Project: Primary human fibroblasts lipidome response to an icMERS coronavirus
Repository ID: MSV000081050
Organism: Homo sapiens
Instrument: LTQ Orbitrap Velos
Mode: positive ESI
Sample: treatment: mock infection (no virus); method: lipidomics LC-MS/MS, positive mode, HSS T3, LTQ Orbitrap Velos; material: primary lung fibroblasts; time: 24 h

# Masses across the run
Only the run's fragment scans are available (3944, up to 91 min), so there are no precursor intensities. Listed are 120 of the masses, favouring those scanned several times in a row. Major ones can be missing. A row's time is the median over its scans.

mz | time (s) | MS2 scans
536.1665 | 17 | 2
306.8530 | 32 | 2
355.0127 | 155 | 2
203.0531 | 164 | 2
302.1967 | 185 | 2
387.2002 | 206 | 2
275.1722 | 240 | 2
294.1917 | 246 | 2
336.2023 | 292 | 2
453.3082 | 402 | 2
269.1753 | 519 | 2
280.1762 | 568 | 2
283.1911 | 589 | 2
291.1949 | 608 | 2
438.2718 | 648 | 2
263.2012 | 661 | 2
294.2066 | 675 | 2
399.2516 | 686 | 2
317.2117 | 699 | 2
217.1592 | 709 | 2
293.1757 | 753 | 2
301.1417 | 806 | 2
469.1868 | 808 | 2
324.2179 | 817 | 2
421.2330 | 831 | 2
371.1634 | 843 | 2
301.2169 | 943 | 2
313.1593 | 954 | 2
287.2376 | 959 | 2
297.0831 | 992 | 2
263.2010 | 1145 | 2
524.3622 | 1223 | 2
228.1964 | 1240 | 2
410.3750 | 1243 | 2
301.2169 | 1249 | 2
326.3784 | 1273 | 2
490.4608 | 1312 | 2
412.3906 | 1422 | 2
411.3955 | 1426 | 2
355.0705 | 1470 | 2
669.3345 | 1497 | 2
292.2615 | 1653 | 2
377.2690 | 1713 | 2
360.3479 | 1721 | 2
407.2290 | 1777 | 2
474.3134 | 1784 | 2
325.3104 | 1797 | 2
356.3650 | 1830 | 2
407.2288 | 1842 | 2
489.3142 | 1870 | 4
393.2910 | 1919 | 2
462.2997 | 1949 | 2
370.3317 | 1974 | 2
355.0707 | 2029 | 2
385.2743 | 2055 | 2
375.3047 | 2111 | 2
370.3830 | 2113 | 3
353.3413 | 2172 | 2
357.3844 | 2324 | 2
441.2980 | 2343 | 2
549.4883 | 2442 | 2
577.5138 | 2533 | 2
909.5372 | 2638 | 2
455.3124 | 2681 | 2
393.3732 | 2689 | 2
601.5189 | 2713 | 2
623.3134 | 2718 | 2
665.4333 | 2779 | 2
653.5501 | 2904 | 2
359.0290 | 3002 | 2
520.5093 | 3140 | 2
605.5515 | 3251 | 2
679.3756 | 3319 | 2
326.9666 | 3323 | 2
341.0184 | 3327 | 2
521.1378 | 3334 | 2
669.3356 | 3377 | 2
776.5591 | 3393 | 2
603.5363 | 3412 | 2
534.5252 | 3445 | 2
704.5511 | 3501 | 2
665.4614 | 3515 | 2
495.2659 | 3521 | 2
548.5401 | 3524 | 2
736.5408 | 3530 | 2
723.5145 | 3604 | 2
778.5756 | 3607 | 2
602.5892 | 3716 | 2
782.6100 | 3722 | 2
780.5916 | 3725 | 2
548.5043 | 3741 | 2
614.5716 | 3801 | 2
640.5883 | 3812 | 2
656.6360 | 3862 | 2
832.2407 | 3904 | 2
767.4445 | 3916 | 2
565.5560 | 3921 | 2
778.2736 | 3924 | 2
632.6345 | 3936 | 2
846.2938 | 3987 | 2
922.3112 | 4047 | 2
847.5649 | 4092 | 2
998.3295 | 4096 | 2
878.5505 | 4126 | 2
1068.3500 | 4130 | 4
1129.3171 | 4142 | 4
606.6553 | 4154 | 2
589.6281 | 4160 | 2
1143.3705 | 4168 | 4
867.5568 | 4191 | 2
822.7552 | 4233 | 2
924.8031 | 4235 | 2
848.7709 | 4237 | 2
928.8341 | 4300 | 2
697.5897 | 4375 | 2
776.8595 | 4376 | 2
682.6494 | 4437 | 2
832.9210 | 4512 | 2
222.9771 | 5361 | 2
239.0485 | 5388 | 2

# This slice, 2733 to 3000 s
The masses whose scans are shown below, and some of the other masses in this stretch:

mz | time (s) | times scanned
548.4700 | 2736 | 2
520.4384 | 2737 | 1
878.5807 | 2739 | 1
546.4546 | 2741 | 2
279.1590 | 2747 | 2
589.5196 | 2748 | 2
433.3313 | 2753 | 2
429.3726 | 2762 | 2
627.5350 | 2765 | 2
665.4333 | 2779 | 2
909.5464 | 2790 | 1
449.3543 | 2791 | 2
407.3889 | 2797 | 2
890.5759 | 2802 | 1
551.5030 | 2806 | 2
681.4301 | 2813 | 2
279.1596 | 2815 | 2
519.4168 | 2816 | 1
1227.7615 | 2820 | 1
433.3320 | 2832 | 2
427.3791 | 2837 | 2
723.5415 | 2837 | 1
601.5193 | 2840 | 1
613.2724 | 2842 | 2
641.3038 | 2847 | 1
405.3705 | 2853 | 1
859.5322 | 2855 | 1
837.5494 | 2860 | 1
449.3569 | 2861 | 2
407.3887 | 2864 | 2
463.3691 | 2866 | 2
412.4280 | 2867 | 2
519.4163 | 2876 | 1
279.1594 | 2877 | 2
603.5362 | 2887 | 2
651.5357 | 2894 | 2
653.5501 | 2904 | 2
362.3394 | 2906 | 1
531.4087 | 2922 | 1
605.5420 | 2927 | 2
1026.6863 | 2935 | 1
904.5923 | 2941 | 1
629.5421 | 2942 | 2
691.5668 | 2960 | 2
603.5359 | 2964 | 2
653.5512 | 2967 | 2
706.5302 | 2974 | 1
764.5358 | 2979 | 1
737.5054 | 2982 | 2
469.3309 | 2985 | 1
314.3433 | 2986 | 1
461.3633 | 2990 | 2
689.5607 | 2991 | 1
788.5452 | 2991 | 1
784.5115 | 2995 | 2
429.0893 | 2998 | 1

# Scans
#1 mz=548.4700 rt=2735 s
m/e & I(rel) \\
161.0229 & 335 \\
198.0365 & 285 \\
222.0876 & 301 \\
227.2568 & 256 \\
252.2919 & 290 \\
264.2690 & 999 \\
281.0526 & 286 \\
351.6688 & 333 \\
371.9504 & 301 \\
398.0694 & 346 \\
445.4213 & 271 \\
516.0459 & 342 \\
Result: Composition C34H62NO4+; not identified further. A better scan would help confirm this. Some main peaks are unassigned, so the spectrum may be mixed.

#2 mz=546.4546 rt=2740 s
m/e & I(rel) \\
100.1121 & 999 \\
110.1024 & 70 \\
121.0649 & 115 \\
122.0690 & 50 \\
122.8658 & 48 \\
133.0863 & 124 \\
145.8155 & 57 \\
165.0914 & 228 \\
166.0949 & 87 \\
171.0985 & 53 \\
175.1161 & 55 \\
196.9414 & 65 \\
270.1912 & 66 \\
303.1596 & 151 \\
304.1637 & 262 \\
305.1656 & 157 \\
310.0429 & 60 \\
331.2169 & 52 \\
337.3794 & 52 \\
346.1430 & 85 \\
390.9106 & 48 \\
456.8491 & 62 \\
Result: Best ion formula, uncertain: C34H60NO4+. A better scan would help confirm this.
Fragment ions: 100.1121 = C6H14N+; 121.0649 = C8H9O+; 165.0914 = C10H13O2+

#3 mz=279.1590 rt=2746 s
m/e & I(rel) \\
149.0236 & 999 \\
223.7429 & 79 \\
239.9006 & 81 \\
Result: Likely formula C16H22O4 ([M+H]+, ion C16H23O4+). Class: Benzene and substituted derivatives.
Fragment ions: 149.0236 = C8H5O3+

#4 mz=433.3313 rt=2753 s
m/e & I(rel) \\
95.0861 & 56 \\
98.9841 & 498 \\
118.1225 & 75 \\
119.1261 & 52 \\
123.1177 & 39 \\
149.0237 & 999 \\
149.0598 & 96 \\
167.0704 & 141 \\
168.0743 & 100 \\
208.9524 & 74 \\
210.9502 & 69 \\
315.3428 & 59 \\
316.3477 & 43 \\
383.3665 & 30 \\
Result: Best ion formula, uncertain: C27H45O4+.
Ranked candidates for C27H44O4 [M+H]+: 2-O-decyl 1-O-nonyl benzene-1,2-dicarboxylate, CCCCCCCCCCOC(=O)c1ccccc1C(=O)OCCCCCCCCC: 16%; something else: 84%
Fragment ions: 95.0861 = C7H11+; 149.0237 = C8H5O3+; 149.0598 = C9H9O2+; 167.0704 = C9H11O3+

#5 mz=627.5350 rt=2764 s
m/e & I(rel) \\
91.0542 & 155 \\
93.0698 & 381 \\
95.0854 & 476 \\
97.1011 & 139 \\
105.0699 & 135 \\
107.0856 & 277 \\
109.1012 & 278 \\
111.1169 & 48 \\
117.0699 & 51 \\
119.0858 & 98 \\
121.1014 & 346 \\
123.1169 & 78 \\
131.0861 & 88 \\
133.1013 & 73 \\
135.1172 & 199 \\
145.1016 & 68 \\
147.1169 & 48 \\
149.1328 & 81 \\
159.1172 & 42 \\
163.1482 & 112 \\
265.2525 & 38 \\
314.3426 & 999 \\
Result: Best ion formula, uncertain: C41H71O4+.
Fragment ions: 91.0542 = C7H7+; 93.0698 = C7H9+; 95.0854 = C7H11+; 97.1011 = C7H13+; 105.0699 = C8H9+; 107.0856 = C8H11+; 109.1012 = C8H13+; 111.1169 = C8H15+; 117.0699 = C9H9+; 119.0858 = C9H11+; 121.1014 = C9H13+; 123.1169 = C9H15+; 131.0861 = C10H11+; 133.1013 = C10H13+; 135.1172 = C10H15+; 145.1016 = C11H13+; 147.1169 = C11H15+; 149.1328 = C11H17+; 159.1172 = C12H15+; 163.1482 = C12H19+

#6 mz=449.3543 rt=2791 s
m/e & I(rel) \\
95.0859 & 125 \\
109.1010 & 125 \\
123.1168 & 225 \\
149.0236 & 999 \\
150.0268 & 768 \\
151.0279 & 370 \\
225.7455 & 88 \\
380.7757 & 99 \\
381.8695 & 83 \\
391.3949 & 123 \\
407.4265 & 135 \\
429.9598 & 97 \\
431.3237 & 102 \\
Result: Small ions: 123.1168 C9H15+, 109.1010 C8H13+, 95.0859 C7H11+.

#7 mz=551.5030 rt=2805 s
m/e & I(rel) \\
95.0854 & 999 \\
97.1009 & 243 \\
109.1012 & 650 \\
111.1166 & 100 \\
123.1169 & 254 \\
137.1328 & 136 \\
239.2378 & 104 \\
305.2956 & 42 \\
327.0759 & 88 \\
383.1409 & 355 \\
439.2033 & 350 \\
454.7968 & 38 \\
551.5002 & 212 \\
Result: Composition C35H67O4+; not identified further. Class: Glycerolipids.
Fragment ions: 95.0854 = C7H11+; 97.1009 = C7H13+; 109.1012 = C8H13+; 111.1166 = C8H15+; 123.1169 = C9H15+; 137.1328 = C10H17+; 239.2378 = C16H31O+; 551.5002 = C35H67O4+ precursor

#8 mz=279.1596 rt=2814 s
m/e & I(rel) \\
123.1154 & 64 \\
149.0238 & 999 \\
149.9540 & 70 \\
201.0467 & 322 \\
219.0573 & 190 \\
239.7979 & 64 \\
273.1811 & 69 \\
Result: Likely formula C16H22O4 ([M+H]+, ion C16H23O4+). Class: Benzene and substituted derivatives. A better scan would help confirm this.
Fragment ions: 149.0238 = C8H5O3+

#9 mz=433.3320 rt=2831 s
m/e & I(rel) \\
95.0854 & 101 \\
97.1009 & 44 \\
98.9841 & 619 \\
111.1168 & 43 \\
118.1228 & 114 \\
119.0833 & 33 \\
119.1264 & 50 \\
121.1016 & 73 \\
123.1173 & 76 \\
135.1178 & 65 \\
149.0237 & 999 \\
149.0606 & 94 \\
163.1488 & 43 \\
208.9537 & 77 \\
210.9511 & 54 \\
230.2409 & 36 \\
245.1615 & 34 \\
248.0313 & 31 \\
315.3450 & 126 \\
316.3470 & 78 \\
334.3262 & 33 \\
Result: Best ion formula, uncertain: C27H45O4+.
Ranked candidates for C27H44O4 [M+H]+: 2-O-decyl 1-O-nonyl benzene-1,2-dicarboxylate, CCCCCCCCCCOC(=O)c1ccccc1C(=O)OCCCCCCCCC: 16%; something else: 84%
Fragment ions: 95.0854 = C7H11+; 97.1009 = C7H13+; 111.1168 = C8H15+; 121.1016 = C9H13+; 123.1173 = C9H15+; 135.1178 = C10H15+; 149.0237 = C8H5O3+; 149.0606 = C9H9O2+; 163.1488 = C12H19+

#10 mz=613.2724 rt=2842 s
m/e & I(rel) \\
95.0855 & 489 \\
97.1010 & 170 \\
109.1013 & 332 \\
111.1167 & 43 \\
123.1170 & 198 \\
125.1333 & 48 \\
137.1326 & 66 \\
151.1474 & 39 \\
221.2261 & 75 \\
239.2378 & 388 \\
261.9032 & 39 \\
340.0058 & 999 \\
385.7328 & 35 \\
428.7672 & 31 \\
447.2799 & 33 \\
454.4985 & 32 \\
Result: Small ions: 137.1326 C10H17+, 123.1170 C9H15+, 109.1013 C8H13+, 97.1010 C7H13+, 95.0855 C7H11+.

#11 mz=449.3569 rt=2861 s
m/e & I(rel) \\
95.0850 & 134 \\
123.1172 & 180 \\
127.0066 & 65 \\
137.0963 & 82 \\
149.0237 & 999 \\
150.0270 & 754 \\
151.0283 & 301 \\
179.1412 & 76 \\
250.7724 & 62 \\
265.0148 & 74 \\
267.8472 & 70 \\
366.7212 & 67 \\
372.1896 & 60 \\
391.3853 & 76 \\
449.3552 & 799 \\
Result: Small ions: 137.0963 C9H13O+, 123.1172 C9H15+, 95.0850 C7H11+.

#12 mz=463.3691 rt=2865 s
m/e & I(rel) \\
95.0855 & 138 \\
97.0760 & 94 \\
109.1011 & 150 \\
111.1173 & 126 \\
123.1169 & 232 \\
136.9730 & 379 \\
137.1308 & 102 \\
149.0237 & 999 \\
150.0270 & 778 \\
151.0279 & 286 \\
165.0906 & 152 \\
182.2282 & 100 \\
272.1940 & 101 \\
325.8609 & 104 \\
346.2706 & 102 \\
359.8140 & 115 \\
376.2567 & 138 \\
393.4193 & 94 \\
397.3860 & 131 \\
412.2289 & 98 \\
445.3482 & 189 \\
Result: Small ions: 123.1169 C9H15+, 111.1173 C8H15+, 109.1011 C8H13+, 97.0760 C5H9N2+, 95.0855 C7H11+.

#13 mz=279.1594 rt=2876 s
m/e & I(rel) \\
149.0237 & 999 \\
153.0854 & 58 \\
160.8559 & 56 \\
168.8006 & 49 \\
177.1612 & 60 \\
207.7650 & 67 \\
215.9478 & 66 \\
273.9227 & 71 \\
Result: Likely formula C16H22O4 ([M+H]+, ion C16H23O4+).
Fragment ions: 149.0237 = C8H5O3+

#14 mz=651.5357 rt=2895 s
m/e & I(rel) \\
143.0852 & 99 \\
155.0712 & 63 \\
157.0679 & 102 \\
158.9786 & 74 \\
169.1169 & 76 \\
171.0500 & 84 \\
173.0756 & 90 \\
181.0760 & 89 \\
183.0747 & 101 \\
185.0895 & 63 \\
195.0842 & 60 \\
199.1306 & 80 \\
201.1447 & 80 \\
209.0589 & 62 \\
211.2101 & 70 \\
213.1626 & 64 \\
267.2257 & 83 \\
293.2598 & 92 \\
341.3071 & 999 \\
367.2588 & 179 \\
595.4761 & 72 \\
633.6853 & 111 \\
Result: Likely formula C43H72O5 ([M+H-H2O]+, ion C43H71O4+). A better scan would help confirm this.
Fragment ions: 143.0852 = C11H11+; 155.0712 = C8H11O3+; 341.3071 = C21H41O3+

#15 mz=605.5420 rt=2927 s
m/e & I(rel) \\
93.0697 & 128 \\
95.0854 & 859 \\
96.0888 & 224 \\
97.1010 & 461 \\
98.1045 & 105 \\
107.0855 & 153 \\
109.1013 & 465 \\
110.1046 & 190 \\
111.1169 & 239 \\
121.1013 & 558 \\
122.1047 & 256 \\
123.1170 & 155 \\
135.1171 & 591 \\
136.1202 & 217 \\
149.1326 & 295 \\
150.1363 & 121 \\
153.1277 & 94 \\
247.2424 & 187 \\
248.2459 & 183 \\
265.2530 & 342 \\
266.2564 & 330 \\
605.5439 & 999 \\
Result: Small ions: 153.1277 C10H17O+, 149.1326 C11H17+, 135.1171 C10H15+, 123.1170 C9H15+, 121.1013 C9H13+, 111.1169 C8H15+, 109.1013 C8H13+, 107.0855 C8H11+, 97.1010 C7H13+, 95.0854 C7H11+, 93.0697 C7H9+.

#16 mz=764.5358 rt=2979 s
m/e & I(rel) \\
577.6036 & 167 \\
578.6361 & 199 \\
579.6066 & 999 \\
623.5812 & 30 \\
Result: Best ion formula, uncertain: C40H77NO10P+. The selected precursor is its M+2 isotope peak.

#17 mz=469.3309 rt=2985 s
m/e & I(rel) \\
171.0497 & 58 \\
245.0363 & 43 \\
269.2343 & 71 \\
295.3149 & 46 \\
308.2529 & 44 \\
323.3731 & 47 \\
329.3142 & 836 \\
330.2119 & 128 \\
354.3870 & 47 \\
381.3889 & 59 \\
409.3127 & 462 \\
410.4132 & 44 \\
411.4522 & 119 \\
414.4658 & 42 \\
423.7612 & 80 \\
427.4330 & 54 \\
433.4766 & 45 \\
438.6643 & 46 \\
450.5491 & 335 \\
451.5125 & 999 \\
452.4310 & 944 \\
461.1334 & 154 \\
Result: Best ion formula, uncertain: C28H46NaO4+. A better scan would help confirm this.

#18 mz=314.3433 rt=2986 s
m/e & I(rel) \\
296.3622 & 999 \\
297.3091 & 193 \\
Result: Best ion formula, uncertain: C20H44NO+. A better scan would help confirm this. Some main peaks are unassigned, so the spectrum may be mixed.

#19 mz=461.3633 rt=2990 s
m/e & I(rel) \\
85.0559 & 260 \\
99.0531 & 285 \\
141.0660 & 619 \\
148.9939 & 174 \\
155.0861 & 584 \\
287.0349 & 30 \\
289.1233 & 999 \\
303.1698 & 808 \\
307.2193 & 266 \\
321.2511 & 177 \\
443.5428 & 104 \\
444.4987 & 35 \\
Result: Composition C29H49O4+; not identified further. A better scan would help confirm this. Some main peaks are unassigned, so the spectrum may be mixed.

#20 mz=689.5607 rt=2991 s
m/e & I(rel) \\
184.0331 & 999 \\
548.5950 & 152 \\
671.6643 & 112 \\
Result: Best ion formula, uncertain: C38H78N2O6P+. A better scan would help confirm this. Some main peaks are unassigned, so the spectrum may be mixed.

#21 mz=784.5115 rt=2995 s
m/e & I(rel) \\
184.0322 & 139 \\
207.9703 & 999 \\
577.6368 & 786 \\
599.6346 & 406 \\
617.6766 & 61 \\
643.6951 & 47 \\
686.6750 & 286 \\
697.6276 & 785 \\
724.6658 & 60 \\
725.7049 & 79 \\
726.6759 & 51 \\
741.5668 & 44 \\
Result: Composition C40H76NNaO10P+; not identified further. This ion alone may not settle the call. Some main peaks are unassigned, so the spectrum may be mixed.

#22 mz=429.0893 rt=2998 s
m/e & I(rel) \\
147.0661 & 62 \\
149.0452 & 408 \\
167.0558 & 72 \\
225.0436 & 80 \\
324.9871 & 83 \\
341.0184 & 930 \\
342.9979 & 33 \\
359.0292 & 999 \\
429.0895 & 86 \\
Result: Reads as siloxane background ion.

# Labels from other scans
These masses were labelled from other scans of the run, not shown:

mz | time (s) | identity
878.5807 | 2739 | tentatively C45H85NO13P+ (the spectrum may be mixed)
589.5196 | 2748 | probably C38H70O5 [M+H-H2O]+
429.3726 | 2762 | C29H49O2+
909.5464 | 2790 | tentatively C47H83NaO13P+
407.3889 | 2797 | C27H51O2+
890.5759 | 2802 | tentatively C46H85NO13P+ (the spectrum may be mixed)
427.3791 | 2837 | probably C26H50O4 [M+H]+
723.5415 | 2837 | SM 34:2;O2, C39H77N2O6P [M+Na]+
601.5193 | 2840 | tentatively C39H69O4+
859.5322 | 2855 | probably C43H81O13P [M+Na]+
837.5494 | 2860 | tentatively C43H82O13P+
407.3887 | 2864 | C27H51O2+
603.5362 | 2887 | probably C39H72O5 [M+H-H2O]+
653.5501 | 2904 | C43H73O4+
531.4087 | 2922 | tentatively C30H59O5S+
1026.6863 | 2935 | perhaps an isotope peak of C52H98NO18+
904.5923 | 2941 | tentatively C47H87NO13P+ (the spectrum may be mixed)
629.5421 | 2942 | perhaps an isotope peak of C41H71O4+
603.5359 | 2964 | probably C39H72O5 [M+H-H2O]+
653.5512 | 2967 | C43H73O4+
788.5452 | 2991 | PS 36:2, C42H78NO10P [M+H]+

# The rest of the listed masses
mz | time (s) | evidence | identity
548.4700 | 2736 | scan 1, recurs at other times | probably C34H62NO4+ (the spectrum may be mixed) (perhaps background, or a peak's tail)
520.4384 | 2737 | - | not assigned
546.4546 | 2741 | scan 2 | tentatively C34H60NO4+
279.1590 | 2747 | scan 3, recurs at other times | probably C16H22O4 [M+H]+ (perhaps background, or a peak's tail)
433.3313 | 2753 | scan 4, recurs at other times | tentatively C27H45O4+ (perhaps background, or a peak's tail)
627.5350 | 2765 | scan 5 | tentatively C41H71O4+
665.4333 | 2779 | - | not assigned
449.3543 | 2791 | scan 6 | not assigned
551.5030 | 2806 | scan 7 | C35H67O4+
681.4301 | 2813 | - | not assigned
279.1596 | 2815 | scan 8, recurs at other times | probably C16H22O4 [M+H]+ (perhaps background, or a peak's tail)
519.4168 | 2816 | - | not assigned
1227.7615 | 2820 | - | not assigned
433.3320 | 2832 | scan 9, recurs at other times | tentatively C27H45O4+ (perhaps background, or a peak's tail)
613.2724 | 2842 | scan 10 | not assigned
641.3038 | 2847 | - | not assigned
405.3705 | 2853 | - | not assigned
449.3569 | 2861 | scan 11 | not assigned
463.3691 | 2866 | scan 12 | not assigned
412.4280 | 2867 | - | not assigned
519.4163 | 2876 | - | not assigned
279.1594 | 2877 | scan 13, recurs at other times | probably C16H22O4 [M+H]+ (perhaps background, or a peak's tail)
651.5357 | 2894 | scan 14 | probably C43H72O5 [M+H-H2O]+
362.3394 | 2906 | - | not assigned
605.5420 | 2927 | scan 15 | not assigned
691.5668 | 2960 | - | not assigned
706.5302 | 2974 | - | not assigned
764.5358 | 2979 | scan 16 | perhaps an isotope peak of C40H77NO10P+
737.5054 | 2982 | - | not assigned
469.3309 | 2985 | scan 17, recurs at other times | tentatively C28H46NaO4+ (perhaps background, or a peak's tail)
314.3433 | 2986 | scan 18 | tentatively C20H44NO+ (the spectrum may be mixed)
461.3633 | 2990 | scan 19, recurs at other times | probably C29H49O4+ (the spectrum may be mixed) (perhaps background, or a peak's tail)
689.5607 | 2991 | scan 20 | tentatively C38H78N2O6P+ (the spectrum may be mixed)
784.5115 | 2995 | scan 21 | probably C40H76NNaO10P+ (the spectrum may be mixed)
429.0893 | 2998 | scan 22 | probably a siloxane background ion